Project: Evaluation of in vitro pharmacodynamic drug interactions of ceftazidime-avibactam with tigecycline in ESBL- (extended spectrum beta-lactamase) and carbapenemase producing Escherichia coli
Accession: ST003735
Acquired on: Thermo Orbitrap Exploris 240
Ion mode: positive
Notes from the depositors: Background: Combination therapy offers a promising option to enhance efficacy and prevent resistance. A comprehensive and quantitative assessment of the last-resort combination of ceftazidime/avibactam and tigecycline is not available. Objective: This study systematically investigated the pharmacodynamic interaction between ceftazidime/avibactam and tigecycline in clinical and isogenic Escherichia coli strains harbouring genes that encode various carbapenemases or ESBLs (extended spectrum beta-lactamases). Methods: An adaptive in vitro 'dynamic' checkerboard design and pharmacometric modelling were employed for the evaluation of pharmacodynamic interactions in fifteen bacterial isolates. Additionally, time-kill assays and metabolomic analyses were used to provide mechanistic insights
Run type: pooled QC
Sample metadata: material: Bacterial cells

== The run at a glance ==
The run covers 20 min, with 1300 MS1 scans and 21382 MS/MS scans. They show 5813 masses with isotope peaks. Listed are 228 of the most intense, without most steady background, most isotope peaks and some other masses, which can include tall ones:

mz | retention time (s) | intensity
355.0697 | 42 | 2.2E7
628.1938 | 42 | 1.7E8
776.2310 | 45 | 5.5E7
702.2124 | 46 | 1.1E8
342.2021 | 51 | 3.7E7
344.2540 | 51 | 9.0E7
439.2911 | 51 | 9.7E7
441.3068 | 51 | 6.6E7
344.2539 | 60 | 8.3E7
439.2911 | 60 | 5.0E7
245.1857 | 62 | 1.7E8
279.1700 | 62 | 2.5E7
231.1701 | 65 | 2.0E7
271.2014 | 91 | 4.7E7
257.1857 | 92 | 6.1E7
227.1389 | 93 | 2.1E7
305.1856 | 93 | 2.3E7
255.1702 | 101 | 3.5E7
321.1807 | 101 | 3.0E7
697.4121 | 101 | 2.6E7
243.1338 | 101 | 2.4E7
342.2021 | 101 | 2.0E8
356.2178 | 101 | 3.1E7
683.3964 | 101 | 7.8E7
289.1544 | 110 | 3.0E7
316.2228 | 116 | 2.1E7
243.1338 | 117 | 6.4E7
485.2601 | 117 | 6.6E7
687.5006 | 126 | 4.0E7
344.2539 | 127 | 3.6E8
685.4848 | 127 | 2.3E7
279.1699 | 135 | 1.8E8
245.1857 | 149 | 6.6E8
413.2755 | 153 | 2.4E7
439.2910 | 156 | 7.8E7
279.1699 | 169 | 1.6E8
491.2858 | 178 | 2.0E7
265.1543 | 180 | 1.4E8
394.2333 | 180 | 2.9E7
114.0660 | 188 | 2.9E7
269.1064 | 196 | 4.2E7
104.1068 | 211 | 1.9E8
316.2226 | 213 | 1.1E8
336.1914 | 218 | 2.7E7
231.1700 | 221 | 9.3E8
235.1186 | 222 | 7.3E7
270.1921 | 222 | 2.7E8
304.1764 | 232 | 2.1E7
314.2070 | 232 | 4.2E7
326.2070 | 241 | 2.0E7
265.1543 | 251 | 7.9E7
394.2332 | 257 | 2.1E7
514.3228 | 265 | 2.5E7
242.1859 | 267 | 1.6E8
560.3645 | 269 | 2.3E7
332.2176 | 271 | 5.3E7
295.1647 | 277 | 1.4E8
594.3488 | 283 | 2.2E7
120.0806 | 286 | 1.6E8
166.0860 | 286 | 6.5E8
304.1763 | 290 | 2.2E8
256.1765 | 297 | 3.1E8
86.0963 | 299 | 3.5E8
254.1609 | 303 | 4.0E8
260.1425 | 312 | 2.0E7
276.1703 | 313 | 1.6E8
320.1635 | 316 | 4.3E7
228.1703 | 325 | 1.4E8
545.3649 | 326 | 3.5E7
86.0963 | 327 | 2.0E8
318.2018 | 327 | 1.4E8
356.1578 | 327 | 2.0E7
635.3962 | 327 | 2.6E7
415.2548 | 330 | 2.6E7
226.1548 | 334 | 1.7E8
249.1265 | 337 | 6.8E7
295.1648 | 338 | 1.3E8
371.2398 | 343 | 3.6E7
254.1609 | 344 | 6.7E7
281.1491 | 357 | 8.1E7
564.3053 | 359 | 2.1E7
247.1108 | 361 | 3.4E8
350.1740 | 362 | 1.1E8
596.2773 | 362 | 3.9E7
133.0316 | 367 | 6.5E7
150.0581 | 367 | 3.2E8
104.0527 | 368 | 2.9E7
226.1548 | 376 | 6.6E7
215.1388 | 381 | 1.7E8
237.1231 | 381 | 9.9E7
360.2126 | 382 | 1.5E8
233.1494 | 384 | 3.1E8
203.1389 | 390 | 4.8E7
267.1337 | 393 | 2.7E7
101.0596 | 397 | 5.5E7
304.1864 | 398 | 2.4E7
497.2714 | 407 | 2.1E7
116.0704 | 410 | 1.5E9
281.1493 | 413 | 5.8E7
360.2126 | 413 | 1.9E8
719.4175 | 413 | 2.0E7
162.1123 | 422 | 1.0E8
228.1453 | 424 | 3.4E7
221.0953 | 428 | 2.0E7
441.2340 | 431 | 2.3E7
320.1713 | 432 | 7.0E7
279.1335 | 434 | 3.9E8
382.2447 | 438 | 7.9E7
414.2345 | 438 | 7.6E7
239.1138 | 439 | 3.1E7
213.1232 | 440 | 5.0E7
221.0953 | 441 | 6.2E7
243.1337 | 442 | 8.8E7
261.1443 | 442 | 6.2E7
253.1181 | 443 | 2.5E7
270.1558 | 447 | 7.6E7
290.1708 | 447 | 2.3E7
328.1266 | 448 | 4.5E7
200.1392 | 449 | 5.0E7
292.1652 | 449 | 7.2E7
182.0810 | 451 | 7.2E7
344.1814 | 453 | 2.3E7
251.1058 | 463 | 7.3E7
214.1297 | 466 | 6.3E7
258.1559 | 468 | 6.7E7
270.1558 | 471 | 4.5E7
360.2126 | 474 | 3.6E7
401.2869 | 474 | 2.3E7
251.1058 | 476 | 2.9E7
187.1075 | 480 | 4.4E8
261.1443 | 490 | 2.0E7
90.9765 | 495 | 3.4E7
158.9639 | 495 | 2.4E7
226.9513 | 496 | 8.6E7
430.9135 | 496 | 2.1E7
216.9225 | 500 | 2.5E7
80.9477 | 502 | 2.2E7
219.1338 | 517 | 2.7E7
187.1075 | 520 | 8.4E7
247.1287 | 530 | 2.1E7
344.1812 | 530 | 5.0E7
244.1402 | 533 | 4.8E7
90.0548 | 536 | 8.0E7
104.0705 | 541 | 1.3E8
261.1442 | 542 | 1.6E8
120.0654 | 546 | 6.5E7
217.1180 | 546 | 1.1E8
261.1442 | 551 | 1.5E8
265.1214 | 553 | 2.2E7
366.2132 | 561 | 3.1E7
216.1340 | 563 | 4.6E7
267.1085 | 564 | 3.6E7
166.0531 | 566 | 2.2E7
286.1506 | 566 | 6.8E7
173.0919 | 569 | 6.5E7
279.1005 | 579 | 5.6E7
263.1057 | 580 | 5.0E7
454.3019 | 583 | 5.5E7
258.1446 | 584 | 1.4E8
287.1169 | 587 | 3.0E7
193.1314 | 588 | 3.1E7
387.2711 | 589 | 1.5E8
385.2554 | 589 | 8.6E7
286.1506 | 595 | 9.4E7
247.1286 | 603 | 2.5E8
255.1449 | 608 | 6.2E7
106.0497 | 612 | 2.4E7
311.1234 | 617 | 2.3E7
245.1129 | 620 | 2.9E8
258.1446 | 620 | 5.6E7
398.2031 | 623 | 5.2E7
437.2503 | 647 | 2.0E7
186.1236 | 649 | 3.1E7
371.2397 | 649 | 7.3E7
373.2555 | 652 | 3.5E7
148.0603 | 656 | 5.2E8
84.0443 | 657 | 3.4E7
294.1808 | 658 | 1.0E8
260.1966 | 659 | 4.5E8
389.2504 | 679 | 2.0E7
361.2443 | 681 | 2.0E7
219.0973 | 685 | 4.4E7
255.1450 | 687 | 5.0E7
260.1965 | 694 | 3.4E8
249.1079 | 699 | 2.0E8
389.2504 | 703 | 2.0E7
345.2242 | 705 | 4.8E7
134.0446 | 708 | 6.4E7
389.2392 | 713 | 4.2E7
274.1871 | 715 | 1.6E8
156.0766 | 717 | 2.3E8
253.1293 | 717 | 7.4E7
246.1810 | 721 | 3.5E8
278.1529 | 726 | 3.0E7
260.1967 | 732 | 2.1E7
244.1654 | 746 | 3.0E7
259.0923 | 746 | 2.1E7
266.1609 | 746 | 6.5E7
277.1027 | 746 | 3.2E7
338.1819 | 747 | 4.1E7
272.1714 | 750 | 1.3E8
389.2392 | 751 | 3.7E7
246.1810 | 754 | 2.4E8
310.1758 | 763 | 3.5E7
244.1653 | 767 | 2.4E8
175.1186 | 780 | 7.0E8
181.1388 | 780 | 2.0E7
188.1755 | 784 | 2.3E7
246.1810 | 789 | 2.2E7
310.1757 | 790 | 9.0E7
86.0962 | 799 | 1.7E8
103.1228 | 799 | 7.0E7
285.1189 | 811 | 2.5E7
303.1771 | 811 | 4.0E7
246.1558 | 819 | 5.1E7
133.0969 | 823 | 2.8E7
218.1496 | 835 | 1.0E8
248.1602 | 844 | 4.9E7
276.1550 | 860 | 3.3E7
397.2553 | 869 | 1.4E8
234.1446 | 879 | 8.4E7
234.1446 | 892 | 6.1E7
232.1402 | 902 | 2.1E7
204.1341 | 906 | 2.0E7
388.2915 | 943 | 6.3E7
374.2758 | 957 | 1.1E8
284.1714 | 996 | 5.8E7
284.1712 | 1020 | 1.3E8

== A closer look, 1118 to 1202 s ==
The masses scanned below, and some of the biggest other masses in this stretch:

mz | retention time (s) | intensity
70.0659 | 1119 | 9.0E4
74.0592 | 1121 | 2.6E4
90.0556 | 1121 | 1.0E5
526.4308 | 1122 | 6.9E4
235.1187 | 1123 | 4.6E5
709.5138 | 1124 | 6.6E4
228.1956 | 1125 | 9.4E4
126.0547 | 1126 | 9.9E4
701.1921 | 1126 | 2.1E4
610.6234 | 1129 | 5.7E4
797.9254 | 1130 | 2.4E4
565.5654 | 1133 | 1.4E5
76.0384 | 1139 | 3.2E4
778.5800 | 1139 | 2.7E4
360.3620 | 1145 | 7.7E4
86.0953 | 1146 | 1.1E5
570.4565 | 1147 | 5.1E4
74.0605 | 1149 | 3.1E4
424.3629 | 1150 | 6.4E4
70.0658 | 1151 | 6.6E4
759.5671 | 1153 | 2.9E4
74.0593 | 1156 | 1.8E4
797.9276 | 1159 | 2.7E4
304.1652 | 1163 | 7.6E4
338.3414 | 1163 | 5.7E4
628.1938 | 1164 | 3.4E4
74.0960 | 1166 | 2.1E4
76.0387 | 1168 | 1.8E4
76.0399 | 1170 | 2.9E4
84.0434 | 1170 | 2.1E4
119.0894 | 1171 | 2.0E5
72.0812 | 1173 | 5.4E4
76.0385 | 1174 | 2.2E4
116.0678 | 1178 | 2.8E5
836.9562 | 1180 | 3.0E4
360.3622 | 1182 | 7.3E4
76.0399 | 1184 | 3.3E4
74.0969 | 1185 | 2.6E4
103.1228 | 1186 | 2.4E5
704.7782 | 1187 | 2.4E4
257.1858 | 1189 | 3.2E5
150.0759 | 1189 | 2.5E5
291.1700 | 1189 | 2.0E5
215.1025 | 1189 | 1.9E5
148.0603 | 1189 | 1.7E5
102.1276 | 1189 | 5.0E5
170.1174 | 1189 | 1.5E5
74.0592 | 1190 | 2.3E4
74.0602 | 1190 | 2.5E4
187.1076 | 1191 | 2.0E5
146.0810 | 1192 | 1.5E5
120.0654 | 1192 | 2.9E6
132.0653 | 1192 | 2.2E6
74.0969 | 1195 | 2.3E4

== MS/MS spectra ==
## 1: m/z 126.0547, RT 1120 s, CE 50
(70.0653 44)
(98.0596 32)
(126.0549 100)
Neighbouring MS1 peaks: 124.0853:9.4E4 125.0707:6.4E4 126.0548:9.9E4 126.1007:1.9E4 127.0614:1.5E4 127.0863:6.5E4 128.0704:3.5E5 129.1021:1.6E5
Composition C6H8NO2+; not identified further. (p = 1.00).
Peak formulas, by exact mass: 70.0653 = C4H8N+ (loss of C2O2) | 98.0596 = C5H8NO+ (loss of CO) | 126.0549 = C6H8NO2+ precursor

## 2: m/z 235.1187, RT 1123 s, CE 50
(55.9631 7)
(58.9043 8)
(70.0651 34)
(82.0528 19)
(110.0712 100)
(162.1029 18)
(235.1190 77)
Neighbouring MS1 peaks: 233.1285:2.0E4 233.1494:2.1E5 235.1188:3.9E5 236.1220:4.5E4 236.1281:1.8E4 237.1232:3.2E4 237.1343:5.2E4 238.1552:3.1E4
Composition C11H15N4O2+; not identified further. (p = 1.00). Likely class: Carboxylic acids and derivatives.
Peak formulas, by exact mass: 70.0651 = C4H8N+ | 110.0712 = C5H8N3+ | 162.1029 = C9H12N3+ (loss of C2H3NO2) | 235.1190 = C11H15N4O2+ precursor

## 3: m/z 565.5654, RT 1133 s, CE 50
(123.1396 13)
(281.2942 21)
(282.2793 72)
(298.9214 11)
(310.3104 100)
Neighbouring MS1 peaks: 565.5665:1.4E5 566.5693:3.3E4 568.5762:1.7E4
Ion C36H73N2O2+, likely [M+H]+ of C36H72N2O2; structure open. (p = 0.99).
Possible structures for C36H72N2O2 [M+H]+ (probability): N-[2-(hexadecanoylamino)ethyl]octadecanamide, CCCCCCCCCCCCCCCCCC(=O)NCCNC(=O)CCCCCCCCCCCCCCC (0.53) | something else (0.47)
Peak formulas, by exact mass: 281.2942 = C18H37N2+ | 282.2793 = C18H36NO+ | 310.3104 = C20H40NO+

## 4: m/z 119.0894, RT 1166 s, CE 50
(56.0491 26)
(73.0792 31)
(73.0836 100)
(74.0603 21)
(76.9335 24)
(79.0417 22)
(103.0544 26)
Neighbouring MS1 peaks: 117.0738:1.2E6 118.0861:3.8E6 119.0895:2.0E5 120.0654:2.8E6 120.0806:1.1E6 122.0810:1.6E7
Neutral losses: CH2O2 to 73.0836.

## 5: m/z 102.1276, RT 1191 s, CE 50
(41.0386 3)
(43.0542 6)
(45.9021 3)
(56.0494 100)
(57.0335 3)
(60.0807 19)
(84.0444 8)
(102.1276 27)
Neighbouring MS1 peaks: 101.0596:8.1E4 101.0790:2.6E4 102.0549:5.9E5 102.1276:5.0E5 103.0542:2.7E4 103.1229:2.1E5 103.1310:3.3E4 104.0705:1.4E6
Ion C6H16N+, likely [M+H]+ of C6H15N; structure open. The spectrum may be mixed.

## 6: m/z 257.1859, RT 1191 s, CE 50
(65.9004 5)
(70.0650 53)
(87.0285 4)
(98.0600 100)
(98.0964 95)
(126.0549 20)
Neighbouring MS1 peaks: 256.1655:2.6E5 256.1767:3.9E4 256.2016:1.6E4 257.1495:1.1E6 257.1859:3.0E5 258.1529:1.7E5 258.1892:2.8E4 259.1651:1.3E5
Best ion formula, uncertain: C13H25N2O3+. (p = 0.83) The spectrum may be mixed.
Peak formulas, by exact mass: 70.0650 = C4H8N+ | 98.0600 = C5H8NO+ | 98.0964 = C6H12N+ | 126.0549 = C6H8NO2+

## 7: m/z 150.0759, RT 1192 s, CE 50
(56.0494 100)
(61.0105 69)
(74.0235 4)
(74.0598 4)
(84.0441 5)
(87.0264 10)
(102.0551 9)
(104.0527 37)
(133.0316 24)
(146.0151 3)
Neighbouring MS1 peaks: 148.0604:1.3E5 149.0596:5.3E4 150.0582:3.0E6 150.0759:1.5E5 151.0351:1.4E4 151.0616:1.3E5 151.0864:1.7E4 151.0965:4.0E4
Ion C5H12NO4+, likely [M+H]+ of C5H11NO4; structure open. Much of the strong signal is not assigned to this ion. The spectrum may be mixed.

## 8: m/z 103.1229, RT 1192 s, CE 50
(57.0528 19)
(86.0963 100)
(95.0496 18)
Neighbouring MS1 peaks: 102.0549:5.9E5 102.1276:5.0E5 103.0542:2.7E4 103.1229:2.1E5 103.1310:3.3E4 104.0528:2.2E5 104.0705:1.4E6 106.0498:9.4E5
[M+H]+ of C5H14N2, probably Cadaverine, NCCCCCN. (p = 0.82). Likely class: Organonitrogen compounds.
Possible structures for C5H14N2 [M+H]+ (probability): Cadaverine, NCCCCCN (0.82) | something else (0.18)
Peak formulas, by exact mass: 86.0963 = C5H12N+ (loss of NH3)

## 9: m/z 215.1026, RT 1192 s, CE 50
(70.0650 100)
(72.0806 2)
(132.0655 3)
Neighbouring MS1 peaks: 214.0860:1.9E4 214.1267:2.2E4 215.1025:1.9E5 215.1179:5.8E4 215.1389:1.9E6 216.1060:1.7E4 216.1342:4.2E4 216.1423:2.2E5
Ion C9H15N2O4+, likely [M+H]+ of C9H14N2O4; structure open. (p = 0.88) Likely class: Carboxylic acids and derivatives. The spectrum may be mixed.
Peak formulas, by exact mass: 70.0650 = C4H8N+

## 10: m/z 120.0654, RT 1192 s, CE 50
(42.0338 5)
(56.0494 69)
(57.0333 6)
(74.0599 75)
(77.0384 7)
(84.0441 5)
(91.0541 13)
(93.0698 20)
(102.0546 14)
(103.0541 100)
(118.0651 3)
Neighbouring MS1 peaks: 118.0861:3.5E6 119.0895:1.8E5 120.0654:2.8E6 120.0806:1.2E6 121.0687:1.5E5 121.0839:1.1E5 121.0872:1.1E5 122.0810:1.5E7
Composition C4H10NO3+; not identified further. (p = 1.00). Likely class: Carboxylic acids and derivatives.
Peak formulas, by exact mass: 42.0338 = C2H4N+ (loss of C2H6O3) | 56.0494 = C3H6N+ (loss of CH2O2 + H2O) | 57.0333 = C3H5O+ (loss of CH5NO2) | 74.0599 = C3H8NO+ (loss of CH2O2) | 84.0441 = C4H6NO+ (loss of 2 H2O) | 102.0546 = C4H8NO2+ (loss of H2O)

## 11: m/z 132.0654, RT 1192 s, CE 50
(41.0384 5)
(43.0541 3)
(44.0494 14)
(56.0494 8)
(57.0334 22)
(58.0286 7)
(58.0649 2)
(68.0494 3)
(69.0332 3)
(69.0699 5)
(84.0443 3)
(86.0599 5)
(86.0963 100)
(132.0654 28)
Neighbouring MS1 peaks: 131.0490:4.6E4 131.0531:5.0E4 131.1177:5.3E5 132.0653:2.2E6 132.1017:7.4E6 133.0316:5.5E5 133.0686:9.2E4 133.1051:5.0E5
Composition C5H10NO3+; not identified further. Much of the strong signal is not assigned to this ion. The spectrum may be mixed.

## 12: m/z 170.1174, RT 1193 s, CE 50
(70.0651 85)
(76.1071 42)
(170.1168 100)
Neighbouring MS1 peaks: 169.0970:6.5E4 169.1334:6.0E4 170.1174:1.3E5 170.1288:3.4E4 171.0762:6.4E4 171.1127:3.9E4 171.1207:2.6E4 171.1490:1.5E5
Ion C9H16NO2+, likely [M+H]+ of C9H15NO2; structure open. (p = 0.80).
Peak formulas, by exact mass: 70.0651 = C4H8N+ | 170.1168 = C9H16NO2+ precursor

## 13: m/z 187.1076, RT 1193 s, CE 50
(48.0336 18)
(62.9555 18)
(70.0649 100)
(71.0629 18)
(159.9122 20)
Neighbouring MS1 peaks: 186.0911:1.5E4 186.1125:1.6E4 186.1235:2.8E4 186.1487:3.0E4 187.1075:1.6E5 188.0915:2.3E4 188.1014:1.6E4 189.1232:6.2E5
Ion C8H15N2O3+, likely [M+H]+ of C8H14N2O3; structure open. (p = 0.86). Likely class: Carboxylic acids and derivatives.
Possible structures for C8H14N2O3 [M+H]+ (probability): Alanyl-proline, CC(N)C(=O)N1CCCC1C(=O)O (0.35) | Methyl prolylglycinate, COC(=O)CNC(=O)C1CCCN1 (0.04) | something else (0.61)
Peak formulas, by exact mass: 70.0649 = C4H8N+

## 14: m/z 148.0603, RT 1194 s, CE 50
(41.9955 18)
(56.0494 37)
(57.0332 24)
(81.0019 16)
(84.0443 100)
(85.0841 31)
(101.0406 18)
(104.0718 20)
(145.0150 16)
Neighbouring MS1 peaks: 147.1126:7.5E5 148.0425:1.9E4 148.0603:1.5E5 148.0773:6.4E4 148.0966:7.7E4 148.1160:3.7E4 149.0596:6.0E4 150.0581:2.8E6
Ion C5H10NO4+, likely [M+H]+ of C5H9NO4; structure open. (p = 0.88) Likely class: Carboxylic acids and derivatives. A better scan would help confirm this. The spectrum may be mixed.
Possible structures for C5H9NO4 [M+H]+ (probability): glutamic acid, NC(CCC(=O)O)C(=O)O (0.39) | 4-Hydroxyglutamate semialdehyde, NC(CC(O)C=O)C(=O)O (0.06) | 4-amino-4-(dioxiran-3-yl)butanoic acid, NC(CCC(=O)O)C1OO1 (0.03) | something else (0.52)
Peak formulas, by exact mass: 56.0494 = C3H6N+ (loss of C2H4O4) | 57.0332 = C3H5O+ (loss of C2H5NO3) | 84.0443 = C4H6NO+ (loss of CH2O2 + H2O)

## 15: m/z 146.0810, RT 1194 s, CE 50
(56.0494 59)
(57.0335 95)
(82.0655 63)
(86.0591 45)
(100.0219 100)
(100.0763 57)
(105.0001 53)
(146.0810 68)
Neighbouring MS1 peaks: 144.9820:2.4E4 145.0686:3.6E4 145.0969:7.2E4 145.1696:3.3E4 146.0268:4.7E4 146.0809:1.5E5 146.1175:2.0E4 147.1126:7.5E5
Composition C6H12NO3+; not identified further. (p = 0.99).
Peak formulas, by exact mass: 56.0494 = C3H6N+ (loss of C3H6O3) | 57.0335 = C3H5O+ (loss of C3H7NO2) | 82.0655 = C5H8N+ (loss of CH2O2 + H2O) | 86.0591 = C4H8NO+ (loss of C2H4O2) | 100.0763 = C5H10NO+ (loss of CH2O2) | 146.0810 = C6H12NO3+ precursor

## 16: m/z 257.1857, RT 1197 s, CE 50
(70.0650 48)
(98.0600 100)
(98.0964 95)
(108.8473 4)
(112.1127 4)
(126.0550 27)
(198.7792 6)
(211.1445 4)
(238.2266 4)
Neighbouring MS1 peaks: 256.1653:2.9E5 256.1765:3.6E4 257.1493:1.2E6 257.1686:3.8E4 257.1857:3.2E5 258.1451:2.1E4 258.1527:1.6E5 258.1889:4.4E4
Best ion formula, uncertain: C13H25N2O3+. (p = 0.83) The spectrum may be mixed.
Peak formulas, by exact mass: 70.0650 = C4H8N+ | 98.0600 = C5H8NO+ | 98.0964 = C6H12N+ | 112.1127 = C7H14N+ | 126.0550 = C6H8NO2+ | 211.1445 = C11H19N2O2+ (loss of C2H6O)

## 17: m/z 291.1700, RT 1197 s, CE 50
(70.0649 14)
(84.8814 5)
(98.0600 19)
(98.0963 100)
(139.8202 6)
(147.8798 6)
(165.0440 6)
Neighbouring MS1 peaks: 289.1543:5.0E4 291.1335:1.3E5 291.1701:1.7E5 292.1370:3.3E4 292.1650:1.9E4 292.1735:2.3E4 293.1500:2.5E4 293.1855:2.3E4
Tentatively ethyl piperidinoacetylaminobenzoate, CCOC(=O)c1ccc(NC(=O)CN2CCCCC2)cc1 or a related isomer (C16H22N2O3, [M+H]+). (p = 0.52). Likely class: Benzene and substituted derivatives.
Possible structures for C16H22N2O3 [M+H]+ (probability): ethyl piperidinoacetylaminobenzoate, CCOC(=O)c1ccc(NC(=O)CN2CCCCC2)cc1 (0.41) | CN1CCCCC1C(=O)NC(Cc1ccccc1)C(=O)O (0.05) | something else (0.54)
Peak formulas, by exact mass: 70.0649 = C4H8N+ | 98.0600 = C5H8NO+ | 98.0963 = C6H12N+

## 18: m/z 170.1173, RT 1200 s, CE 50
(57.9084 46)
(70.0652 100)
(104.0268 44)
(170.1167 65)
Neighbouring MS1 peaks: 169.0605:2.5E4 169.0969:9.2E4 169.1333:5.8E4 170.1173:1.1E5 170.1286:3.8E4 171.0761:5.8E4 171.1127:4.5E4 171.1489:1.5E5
Ion C9H16NO2+, likely [M+H]+ of C9H15NO2; structure open. (p = 0.82).
Peak formulas, by exact mass: 70.0652 = C4H8N+ | 170.1167 = C9H16NO2+ precursor

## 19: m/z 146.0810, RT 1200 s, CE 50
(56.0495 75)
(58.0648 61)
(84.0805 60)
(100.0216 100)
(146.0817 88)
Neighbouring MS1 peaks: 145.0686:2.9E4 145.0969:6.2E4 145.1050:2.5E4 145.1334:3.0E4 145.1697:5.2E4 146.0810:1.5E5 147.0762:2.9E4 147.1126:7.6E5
Ion C6H12NO3+, likely [M+H]+ of C6H11NO3; structure open. (p = 0.79).
Peak formulas, by exact mass: 56.0495 = C3H6N+ (loss of C3H6O3) | 58.0648 = C3H8N+ (loss of C3H4O3) | 84.0805 = C5H10N+ (loss of CH2O3) | 146.0817 = C6H12NO3+ precursor

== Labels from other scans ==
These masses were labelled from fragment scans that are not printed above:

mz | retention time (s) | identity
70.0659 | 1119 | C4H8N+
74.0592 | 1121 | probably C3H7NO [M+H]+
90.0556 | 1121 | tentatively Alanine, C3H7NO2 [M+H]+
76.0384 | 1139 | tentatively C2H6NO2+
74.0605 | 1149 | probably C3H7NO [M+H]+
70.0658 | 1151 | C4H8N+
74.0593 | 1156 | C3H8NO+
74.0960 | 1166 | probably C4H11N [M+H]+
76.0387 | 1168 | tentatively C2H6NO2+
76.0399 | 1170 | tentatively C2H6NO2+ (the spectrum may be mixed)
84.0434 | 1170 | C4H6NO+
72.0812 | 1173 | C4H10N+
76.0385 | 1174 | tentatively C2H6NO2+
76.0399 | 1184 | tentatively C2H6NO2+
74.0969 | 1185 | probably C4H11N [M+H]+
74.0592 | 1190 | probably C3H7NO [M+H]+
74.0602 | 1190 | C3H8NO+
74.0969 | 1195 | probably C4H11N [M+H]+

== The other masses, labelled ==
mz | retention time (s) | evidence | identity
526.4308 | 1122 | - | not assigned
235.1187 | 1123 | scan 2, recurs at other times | C11H15N4O2+ (perhaps background, or a peak's tail)
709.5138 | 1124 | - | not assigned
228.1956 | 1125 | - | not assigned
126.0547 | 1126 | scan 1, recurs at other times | C6H8NO2+ (perhaps background, or a peak's tail)
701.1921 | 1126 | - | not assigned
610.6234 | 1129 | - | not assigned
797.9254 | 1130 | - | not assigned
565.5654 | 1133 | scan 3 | probably C36H72N2O2 [M+H]+
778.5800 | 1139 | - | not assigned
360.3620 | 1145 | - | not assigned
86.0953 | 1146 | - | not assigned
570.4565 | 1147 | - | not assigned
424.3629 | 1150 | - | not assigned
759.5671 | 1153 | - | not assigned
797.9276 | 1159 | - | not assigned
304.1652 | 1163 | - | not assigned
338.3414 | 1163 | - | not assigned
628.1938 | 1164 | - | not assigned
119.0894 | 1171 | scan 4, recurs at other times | not assigned (perhaps background, or a peak's tail)
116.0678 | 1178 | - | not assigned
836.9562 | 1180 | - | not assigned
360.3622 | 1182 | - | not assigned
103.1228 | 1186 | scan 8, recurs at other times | likely Cadaverine, C5H14N2 [M+H]+ (perhaps background, or a peak's tail)
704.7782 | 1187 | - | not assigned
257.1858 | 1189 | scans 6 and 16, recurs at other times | tentatively C13H25N2O3+ (the spectrum may be mixed) (perhaps background, or a peak's tail)
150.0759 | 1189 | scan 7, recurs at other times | probably C5H11NO4 [M+H]+ (the spectrum may be mixed) (perhaps background, or a peak's tail)
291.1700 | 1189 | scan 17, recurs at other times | tentatively ethyl piperidinoacetylaminobenzoate or an isomer, C16H22N2O3 [M+H]+ (perhaps background, or a peak's tail)
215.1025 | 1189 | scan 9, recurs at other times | probably C9H14N2O4 [M+H]+ (the spectrum may be mixed) (perhaps background, or a peak's tail)
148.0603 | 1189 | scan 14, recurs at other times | probably C5H9NO4 [M+H]+ (the spectrum may be mixed) (perhaps background, or a peak's tail)
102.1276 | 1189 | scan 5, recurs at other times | probably C6H15N [M+H]+ (the spectrum may be mixed) (perhaps background, or a peak's tail)
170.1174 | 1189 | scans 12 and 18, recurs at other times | probably C9H15NO2 [M+H]+ (perhaps background, or a peak's tail)
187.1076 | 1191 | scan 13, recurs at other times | probably C8H14N2O3 [M+H]+ (perhaps background, or a peak's tail)
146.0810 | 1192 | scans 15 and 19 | probably C6H11NO3 [M+H]+
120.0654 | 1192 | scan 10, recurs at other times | C4H10NO3+ (perhaps background, or a peak's tail)
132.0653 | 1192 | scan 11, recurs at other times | probably C5H10NO3+ (the spectrum may be mixed) (perhaps background, or a peak's tail)